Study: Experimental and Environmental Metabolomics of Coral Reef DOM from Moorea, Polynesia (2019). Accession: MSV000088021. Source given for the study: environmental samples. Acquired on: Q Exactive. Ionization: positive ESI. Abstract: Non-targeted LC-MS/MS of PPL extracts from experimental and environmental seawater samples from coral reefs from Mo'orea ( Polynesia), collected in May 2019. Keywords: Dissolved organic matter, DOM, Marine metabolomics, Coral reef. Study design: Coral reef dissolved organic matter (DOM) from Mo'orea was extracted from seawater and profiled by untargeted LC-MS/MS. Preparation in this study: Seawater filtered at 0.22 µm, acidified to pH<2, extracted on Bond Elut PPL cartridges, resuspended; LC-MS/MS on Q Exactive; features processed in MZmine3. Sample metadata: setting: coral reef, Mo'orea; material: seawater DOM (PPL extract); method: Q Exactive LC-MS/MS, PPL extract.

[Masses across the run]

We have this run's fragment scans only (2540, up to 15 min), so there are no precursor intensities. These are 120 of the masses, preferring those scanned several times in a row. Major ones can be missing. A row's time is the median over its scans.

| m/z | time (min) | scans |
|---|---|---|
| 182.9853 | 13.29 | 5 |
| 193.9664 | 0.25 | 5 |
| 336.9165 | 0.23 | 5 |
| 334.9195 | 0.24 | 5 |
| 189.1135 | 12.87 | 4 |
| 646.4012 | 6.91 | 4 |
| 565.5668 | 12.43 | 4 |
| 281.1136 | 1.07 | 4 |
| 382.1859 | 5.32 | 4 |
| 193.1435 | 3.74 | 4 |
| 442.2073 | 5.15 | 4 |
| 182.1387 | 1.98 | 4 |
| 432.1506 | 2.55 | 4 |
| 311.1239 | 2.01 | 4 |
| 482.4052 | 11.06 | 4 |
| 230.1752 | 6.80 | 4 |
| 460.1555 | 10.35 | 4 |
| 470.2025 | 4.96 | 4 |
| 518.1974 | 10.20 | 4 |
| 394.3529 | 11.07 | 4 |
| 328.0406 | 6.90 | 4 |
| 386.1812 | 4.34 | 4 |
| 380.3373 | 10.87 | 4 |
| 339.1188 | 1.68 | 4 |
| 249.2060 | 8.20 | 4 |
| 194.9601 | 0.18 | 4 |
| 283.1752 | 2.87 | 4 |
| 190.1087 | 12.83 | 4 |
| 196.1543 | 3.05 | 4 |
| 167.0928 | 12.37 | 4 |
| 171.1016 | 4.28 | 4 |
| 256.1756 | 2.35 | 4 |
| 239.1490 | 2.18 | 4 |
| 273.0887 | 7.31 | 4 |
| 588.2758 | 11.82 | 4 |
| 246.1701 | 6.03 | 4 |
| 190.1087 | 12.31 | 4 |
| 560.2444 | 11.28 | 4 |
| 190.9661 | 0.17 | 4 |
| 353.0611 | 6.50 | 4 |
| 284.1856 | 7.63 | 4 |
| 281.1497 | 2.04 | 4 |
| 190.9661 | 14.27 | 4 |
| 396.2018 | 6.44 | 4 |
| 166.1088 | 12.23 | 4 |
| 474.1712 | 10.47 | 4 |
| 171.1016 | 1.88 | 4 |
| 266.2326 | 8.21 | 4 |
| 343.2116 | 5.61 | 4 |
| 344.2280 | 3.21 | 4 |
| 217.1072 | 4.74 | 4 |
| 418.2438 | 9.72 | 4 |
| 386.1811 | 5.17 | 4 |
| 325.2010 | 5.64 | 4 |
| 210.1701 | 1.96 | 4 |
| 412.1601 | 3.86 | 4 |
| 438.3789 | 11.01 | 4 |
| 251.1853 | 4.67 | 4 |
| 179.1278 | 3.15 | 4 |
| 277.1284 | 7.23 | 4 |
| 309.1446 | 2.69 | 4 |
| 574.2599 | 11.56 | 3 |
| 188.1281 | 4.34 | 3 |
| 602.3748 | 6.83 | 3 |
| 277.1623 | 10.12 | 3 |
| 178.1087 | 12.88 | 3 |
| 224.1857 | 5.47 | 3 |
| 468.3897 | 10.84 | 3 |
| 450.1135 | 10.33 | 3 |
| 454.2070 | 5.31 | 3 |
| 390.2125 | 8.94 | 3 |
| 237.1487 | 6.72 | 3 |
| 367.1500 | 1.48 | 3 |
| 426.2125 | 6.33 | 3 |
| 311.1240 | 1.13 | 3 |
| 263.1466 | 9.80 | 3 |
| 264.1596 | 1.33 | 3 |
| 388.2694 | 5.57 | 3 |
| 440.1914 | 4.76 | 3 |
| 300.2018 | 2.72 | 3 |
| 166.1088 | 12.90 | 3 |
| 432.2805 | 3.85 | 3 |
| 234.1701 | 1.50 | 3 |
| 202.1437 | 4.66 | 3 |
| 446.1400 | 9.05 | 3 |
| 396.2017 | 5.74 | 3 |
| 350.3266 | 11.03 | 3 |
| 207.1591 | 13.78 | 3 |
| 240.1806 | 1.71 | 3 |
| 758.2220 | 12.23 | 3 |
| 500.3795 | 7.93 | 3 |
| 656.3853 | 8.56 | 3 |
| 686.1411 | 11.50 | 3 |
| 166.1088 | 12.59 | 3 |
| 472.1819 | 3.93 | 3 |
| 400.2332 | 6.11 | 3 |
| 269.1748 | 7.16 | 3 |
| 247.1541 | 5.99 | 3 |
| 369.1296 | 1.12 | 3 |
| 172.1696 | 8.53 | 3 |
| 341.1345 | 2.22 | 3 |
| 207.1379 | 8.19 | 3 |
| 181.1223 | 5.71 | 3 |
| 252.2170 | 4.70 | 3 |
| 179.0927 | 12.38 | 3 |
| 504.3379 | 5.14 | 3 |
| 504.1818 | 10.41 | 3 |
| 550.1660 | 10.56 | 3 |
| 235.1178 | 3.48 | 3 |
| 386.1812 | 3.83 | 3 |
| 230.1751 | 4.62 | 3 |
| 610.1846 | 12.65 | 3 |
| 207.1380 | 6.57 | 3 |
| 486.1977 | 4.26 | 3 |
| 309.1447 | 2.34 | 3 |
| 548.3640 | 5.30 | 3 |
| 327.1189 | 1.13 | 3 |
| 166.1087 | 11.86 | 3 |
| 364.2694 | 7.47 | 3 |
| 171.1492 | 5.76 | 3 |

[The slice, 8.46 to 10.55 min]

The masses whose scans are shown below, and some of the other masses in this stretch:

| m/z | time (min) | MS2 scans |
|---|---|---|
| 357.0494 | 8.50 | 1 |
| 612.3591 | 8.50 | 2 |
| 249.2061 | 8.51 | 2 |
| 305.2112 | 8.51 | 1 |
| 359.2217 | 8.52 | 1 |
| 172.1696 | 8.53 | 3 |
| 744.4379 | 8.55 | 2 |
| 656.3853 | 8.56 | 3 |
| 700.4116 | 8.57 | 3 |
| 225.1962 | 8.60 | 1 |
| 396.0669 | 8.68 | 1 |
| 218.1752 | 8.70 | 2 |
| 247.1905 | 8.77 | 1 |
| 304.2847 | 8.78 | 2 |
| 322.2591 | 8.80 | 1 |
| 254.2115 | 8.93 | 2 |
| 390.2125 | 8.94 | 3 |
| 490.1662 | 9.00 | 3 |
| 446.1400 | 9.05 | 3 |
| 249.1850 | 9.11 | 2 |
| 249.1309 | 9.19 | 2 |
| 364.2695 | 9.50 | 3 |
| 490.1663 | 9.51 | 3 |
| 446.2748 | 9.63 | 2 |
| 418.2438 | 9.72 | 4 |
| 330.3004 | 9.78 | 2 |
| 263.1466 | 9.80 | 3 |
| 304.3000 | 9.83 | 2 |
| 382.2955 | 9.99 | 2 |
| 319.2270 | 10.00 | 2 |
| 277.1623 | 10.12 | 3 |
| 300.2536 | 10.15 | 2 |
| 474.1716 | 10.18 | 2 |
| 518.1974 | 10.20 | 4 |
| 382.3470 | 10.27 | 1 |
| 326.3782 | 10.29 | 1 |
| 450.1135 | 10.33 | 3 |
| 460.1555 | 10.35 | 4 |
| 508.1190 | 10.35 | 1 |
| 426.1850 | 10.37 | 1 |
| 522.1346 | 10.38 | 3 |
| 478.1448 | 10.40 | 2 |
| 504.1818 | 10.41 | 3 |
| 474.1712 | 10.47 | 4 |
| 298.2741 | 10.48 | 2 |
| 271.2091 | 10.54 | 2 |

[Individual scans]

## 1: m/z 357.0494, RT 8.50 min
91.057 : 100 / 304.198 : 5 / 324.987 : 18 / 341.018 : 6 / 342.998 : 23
Candidate ion formulas, none certain: C15H18ClN2O2S2+, score 0.12. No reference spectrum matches.

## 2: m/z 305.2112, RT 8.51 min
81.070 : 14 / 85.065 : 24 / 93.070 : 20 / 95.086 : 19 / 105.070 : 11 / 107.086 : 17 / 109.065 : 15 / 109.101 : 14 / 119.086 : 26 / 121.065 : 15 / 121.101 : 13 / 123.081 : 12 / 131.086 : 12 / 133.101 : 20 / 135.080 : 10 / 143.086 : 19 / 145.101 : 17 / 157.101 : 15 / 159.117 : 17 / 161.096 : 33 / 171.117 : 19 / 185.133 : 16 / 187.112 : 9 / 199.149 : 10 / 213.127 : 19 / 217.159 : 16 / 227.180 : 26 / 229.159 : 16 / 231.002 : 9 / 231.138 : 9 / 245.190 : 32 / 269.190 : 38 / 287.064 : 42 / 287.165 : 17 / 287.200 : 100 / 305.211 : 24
C19H29O3+; most likely C19H28O3 as [M+H]+. No structure assigned.
Peak assignments:
- 305.211: C19H29O3+ precursor
- 287.200: C19H27O2+
- 269.190: C19H25O+
- 245.190: C17H25O+
- 231.138: C15H19O2+
- 229.159: C16H21O+
- 227.180: C17H23+
- 217.159: C15H21O+
- 199.149: C15H19+
- 187.112: C13H15O+
- 185.133: C14H17+
- 171.117: C13H15+
- 161.096: C11H13O+
- 159.117: C12H15+
- 157.101: C12H13+
- 145.101: C11H13+
- 143.086: C11H11+
- 135.080: C9H11O+
- 133.101: C10H13+
- 131.086: C10H11+
- 123.081: C8H11O+
- 121.101: C9H13+
- 121.065: C8H9O+
- 119.086: C9H11+
- 109.101: C8H13+
- 109.065: C7H9O+
- 107.086: C8H11+
- 105.070: C8H9+
- 95.086: C7H11+
- 93.070: C7H9+
- 85.065: C5H9O+
- 81.070: C6H9+

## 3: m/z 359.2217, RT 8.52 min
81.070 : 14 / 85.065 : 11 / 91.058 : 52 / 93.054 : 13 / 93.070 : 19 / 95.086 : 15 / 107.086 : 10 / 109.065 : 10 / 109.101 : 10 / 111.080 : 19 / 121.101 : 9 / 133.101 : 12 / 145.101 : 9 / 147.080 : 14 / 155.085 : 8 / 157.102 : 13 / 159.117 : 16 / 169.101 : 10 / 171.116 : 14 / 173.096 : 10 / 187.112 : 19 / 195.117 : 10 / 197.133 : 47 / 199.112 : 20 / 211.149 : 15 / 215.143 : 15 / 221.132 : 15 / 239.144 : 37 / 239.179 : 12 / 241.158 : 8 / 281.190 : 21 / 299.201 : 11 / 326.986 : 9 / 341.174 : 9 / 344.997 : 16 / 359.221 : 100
Ion formula probably C22H31O4+.
Peak assignments:
- 359.221: C22H31O4+ precursor
- 299.201: C20H27O2+
- 281.190: C20H25O+
- 241.158: C17H21O+
- 239.179: C18H23+
- 239.144: C17H19O+
- 215.143: C15H19O+
- 211.149: C16H19+
- 199.112: C14H15O+
- 197.133: C15H17+
- 195.117: C15H15+
- 187.112: C13H15O+
- 173.096: C12H13O+
- 171.116: C13H15+
- 169.101: C13H13+
- 159.117: C12H15+
- 157.102: C12H13+
- 155.085: C12H11+
- 147.080: C10H11O+
- 145.101: C11H13+
- 133.101: C10H13+
- 121.101: C9H13+
- 111.080: C7H11O+
- 109.101: C8H13+
- 109.065: C7H9O+
- 107.086: C8H11+
- 95.086: C7H11+
- 93.070: C7H9+
- 93.054: C3H9O3+
- 85.065: C5H9O+
- 81.070: C6H9+

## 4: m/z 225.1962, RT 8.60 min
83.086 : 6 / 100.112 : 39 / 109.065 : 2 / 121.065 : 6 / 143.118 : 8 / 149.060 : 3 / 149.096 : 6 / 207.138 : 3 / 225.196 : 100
[M+H]+ of C13H24N2O; probably Dicyclohexylurea, O=C(NC1CCCCC1)NC1CCCCC1 or a near isomer.
Peak assignments:
- 225.196: C13H25N2O+ precursor
- 143.118: C7H15N2O+
- 121.065: C8H9O+
- 109.065: C7H9O+
- 100.112: C6H14N+
- 83.086: C6H11+
Chance of each structure for C13H24N2O [M+H]+:
- 0.49 Dicyclohexylurea, O=C(NC1CCCCC1)NC1CCCCC1
- 0.51 none of these

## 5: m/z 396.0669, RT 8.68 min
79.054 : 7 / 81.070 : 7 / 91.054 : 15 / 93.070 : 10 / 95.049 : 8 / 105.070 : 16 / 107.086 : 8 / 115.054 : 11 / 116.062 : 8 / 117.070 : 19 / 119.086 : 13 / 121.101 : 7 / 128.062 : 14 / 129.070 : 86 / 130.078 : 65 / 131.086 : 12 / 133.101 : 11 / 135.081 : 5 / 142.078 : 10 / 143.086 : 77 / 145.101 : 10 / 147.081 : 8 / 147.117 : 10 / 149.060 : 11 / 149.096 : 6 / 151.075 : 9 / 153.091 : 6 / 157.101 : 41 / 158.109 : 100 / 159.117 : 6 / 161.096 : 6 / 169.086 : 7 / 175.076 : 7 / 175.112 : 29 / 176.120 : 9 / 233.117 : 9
Small ions: 159.117 C12H15+, 157.101 C12H13+, 153.091 C9H13O2+, 151.075 C9H11O2+, 149.096 C10H13O+, 147.117 C11H15+, 145.101 C11H13+, 143.086 C11H11+, 135.081 C9H11O+, 133.101 C10H13+, 131.086 C10H11+, 129.070 C10H9+, 121.101 C9H13+, 119.086 C9H11+, 117.070 C9H9+, 115.054 C9H7+, 107.086 C8H11+, 105.070 C8H9+, 95.049 C6H7O+, 93.070 C7H9+, 91.054 C7H7+, 81.070 C6H9+, 79.054 C6H7+. Candidate ion formulas, none certain: C11H20NNaO11P+, score 0.15; C18H19ClNO5S+, score 0.14. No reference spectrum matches.

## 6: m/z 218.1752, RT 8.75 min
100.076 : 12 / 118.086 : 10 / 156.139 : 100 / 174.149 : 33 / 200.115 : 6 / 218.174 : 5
C11H24NO3+; most likely C11H23NO3 as [M+H]+. No structure assigned.
Peak assignments:
- 218.174: C11H24NO3+ precursor
- 174.149: C9H20NO2+
- 156.139: C9H18NO+
- 118.086: C5H12NO2+
- 100.076: C5H10NO+

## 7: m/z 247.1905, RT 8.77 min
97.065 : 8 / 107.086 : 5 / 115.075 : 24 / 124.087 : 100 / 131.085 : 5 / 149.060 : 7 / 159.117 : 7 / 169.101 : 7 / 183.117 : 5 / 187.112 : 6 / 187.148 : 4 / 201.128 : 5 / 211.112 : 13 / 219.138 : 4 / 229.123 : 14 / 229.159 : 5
The ion is C13H27O4+. This ion alone may not settle the call.

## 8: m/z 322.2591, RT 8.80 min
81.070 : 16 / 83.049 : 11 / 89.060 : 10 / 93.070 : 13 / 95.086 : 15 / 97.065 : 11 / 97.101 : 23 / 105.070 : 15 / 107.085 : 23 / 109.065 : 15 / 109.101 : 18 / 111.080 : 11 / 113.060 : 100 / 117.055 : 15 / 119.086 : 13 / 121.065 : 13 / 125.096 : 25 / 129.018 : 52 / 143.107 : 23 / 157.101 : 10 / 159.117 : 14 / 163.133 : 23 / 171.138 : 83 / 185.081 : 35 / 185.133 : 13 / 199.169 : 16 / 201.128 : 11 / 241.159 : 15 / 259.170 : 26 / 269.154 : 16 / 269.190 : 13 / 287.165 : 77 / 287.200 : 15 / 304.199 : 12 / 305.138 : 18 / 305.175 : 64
Small ions: 163.133 C8H19O3+, 121.065 C8H9O+, 119.086 C9H11+, 117.055 C5H9O3+, 113.060 C6H9O2+, 111.080 C7H11O+, 109.101 C8H13+, 109.065 C7H9O+, 107.085 C8H11+, 105.070 C8H9+, 97.101 C7H13+, 97.065 C6H9O+, 95.086 C7H11+, 93.070 C7H9+, 89.060 C4H9O2+, 83.049 C5H7O+, 81.070 C6H9+. No formula scored well. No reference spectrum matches.

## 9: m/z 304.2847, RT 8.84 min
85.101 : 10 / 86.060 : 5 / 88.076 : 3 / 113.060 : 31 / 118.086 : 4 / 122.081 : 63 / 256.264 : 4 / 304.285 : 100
Ion formula probably C17H38NO3+.
Peak assignments:
- 304.285: C17H38NO3+ precursor
- 256.264: C16H34NO+
- 122.081: C4H12NO3+
- 118.086: C5H12NO2+
- 113.060: C6H9O2+
- 88.076: C4H10NO+
- 86.060: C4H8NO+
- 85.101: C6H13+
Chance of each structure for C17H37NO3 [M+H]+:
- 0.44 N,N-bis(2-hydroxyethyl)tridecan-1-amine oxide, CCCCCCCCCCCCC[N+]([O-])(CCO)CCO
- 0.56 none of these

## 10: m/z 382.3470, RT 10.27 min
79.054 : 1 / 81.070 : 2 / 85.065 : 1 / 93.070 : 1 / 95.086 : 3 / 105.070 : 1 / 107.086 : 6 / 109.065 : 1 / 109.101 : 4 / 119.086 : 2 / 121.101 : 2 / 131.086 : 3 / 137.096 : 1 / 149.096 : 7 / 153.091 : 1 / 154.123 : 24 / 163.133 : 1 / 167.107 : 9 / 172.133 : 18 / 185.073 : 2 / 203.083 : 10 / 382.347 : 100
Small ions: 172.133 C9H18NO2+, 167.107 C10H15O2+, 163.133 C8H19O3+, 154.123 C9H16NO+, 149.096 C10H13O+, 131.086 C10H11+, 121.101 C9H13+, 119.086 C9H11+, 109.101 C8H13+, 109.065 C7H9O+, 107.086 C8H11+, 95.086 C7H11+, 93.070 C7H9+, 85.065 C5H9O+, 81.070 C6H9+, 79.054 C6H7+. No formula scored well. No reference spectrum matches.

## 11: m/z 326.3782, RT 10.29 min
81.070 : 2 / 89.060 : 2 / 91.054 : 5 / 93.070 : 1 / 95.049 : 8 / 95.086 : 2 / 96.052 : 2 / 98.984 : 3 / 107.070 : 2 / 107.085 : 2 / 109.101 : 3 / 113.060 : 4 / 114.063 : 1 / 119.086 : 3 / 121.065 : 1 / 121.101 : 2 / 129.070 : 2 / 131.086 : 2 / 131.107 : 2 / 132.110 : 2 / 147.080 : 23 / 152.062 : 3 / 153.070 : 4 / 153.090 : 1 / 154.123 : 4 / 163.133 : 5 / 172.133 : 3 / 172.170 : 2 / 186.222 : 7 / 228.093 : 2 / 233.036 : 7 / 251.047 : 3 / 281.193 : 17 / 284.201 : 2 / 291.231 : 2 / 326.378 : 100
Ion formula probably C22H48N+. A better scan would help confirm this.

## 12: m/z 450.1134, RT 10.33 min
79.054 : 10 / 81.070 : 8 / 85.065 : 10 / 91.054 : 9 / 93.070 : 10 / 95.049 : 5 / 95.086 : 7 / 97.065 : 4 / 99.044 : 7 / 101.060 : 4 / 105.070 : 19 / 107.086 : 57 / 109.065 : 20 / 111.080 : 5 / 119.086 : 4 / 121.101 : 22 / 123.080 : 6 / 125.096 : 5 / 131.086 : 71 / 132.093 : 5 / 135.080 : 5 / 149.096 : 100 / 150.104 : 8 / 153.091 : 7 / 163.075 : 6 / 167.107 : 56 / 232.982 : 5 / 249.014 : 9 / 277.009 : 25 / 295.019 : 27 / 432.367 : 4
Candidate ion formulas, none certain: C28H17FNO4+, score 0.51. If right, neutral C28H16FNO4, [M+H]+. Assuming C28H17FNO4+: assigned ions: 95.049 C6H7O+, 91.054 C7H7+. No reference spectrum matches.

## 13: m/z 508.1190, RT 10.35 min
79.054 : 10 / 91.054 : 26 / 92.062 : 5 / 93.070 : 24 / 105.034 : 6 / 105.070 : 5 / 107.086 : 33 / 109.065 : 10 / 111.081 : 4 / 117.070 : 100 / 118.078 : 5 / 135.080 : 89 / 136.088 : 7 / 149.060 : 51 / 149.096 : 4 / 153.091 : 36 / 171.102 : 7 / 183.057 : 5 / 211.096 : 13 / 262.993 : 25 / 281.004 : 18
Small ions: 171.102 C9H15O3+, 153.091 C9H13O2+, 135.080 C9H11O+, 117.070 C9H9+, 109.065 C7H9O+, 107.086 C8H11+, 105.070 C8H9+, 93.070 C7H9+, 91.054 C7H7+, 79.054 C6H7+. Often a marker: 91.054 (benzyl or tropylium); isomers are possible. Candidate ion formulas, none certain: C17H28NNaO13P+, score 0.15. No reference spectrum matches.

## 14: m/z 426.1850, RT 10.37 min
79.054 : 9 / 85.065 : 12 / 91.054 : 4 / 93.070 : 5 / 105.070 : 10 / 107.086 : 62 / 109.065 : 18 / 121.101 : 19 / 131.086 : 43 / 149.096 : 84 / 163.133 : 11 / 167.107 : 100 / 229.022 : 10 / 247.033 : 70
C18H37BrNO5+; most likely C18H33BrO5 as [M+NH4]+. No structure assigned.
Peak assignments:
- 229.022: C10H14BrO+
- 167.107: C10H15O2+
- 163.133: C8H19O3+
- 149.096: C10H13O+
- 131.086: C10H11+
- 121.101: C9H13+
- 109.065: C7H9O+
- 107.086: C8H11+
- 105.070: C8H9+
- 93.070: C7H9+
- 91.054: C7H7+
- 85.065: C5H9O+
- 79.054: C6H7+

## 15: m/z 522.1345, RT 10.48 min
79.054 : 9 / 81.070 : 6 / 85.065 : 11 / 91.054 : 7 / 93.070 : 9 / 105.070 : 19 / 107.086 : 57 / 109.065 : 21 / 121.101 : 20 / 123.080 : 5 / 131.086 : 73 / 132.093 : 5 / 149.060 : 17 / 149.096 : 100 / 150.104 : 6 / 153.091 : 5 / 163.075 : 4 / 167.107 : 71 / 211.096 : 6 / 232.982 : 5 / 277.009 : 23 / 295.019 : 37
Small ions: 167.107 C10H15O2+, 149.096 C10H13O+, 131.086 C10H11+, 121.101 C9H13+, 109.065 C7H9O+, 107.086 C8H11+, 105.070 C8H9+, 93.070 C7H9+, 91.054 C7H7+, 85.065 C5H9O+, 81.070 C6H9+, 79.054 C6H7+. No formula scored well. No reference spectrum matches.

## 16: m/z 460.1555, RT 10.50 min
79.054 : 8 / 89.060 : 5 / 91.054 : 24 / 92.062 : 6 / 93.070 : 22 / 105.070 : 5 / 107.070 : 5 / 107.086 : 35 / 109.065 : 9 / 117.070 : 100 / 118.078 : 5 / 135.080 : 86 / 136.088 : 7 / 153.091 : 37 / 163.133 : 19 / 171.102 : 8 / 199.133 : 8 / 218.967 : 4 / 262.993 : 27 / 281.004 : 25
Small ions: 171.102 C9H15O3+, 163.133 C8H19O3+, 153.091 C9H13O2+, 135.080 C9H11O+, 117.070 C9H9+, 109.065 C7H9O+, 107.086 C8H11+, 107.070 C4H11O3+, 93.070 C7H9+, 91.054 C7H7+, 89.060 C4H9O2+, 79.054 C6H7+. Often a marker: 91.054 (benzyl or tropylium); isomers are possible. No formula scored well. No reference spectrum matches.

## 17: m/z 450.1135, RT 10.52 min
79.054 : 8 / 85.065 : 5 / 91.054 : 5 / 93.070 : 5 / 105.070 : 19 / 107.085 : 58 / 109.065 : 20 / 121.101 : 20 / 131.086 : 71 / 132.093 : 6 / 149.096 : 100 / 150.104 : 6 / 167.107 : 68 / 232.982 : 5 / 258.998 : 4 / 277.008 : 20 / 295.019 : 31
Small ions: 149.096 C10H13O+, 131.086 C10H11+, 121.101 C9H13+, 109.065 C7H9O+, 107.085 C8H11+, 105.070 C8H9+, 91.054 C7H7+, 79.054 C6H7+. Candidate ion formulas, none certain: C28H17FNO4+, score 0.18; C22H25ClNO5S+, score 0.14. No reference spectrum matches.

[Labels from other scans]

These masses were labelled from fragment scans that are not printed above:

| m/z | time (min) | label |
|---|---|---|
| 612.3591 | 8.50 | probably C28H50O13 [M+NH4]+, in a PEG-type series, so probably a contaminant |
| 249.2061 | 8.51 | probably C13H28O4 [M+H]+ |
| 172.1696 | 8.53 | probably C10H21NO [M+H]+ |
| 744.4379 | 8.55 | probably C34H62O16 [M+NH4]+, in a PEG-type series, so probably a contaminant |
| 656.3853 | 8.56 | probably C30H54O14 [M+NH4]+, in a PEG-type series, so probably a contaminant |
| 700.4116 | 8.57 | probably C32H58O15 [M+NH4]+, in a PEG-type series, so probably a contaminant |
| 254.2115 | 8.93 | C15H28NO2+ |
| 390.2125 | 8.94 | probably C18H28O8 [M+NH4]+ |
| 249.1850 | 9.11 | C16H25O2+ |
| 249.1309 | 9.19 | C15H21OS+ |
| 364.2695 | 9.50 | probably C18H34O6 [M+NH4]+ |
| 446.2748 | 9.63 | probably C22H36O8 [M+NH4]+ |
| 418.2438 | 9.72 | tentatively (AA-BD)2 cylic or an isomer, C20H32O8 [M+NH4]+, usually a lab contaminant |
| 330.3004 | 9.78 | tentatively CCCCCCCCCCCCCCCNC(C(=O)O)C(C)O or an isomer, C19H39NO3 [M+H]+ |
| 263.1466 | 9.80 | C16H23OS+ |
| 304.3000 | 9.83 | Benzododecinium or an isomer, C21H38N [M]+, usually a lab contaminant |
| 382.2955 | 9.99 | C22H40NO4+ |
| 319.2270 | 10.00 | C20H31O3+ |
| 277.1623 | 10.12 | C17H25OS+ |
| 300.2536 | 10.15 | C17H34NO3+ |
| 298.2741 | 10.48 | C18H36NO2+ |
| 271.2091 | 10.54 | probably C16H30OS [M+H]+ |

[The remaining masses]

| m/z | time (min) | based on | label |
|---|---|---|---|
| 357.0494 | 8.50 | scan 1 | unlabelled |
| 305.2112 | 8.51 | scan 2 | probably C19H28O3 [M+H]+ |
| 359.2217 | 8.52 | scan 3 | tentatively C22H31O4+ |
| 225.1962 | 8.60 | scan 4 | likely Dicyclohexylurea or an isomer, C13H24N2O [M+H]+, usually a lab contaminant |
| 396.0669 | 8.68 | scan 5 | unlabelled |
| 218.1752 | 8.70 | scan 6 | probably C11H23NO3 [M+H]+ |
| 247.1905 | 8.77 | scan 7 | probably C13H27O4+ |
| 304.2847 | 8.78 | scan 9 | tentatively C17H38NO3+ |
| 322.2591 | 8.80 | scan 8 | unlabelled |
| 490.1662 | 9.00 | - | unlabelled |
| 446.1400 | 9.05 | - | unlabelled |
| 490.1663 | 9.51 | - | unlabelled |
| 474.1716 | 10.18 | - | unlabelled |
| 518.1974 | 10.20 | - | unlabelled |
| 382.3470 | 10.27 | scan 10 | unlabelled |
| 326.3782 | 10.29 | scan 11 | tentatively C22H48N+ |
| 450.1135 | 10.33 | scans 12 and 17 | unlabelled |
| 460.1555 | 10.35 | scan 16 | unlabelled |
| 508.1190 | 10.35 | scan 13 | unlabelled |
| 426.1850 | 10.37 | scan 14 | probably C18H33BrO5 [M+NH4]+ |
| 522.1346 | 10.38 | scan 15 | unlabelled |
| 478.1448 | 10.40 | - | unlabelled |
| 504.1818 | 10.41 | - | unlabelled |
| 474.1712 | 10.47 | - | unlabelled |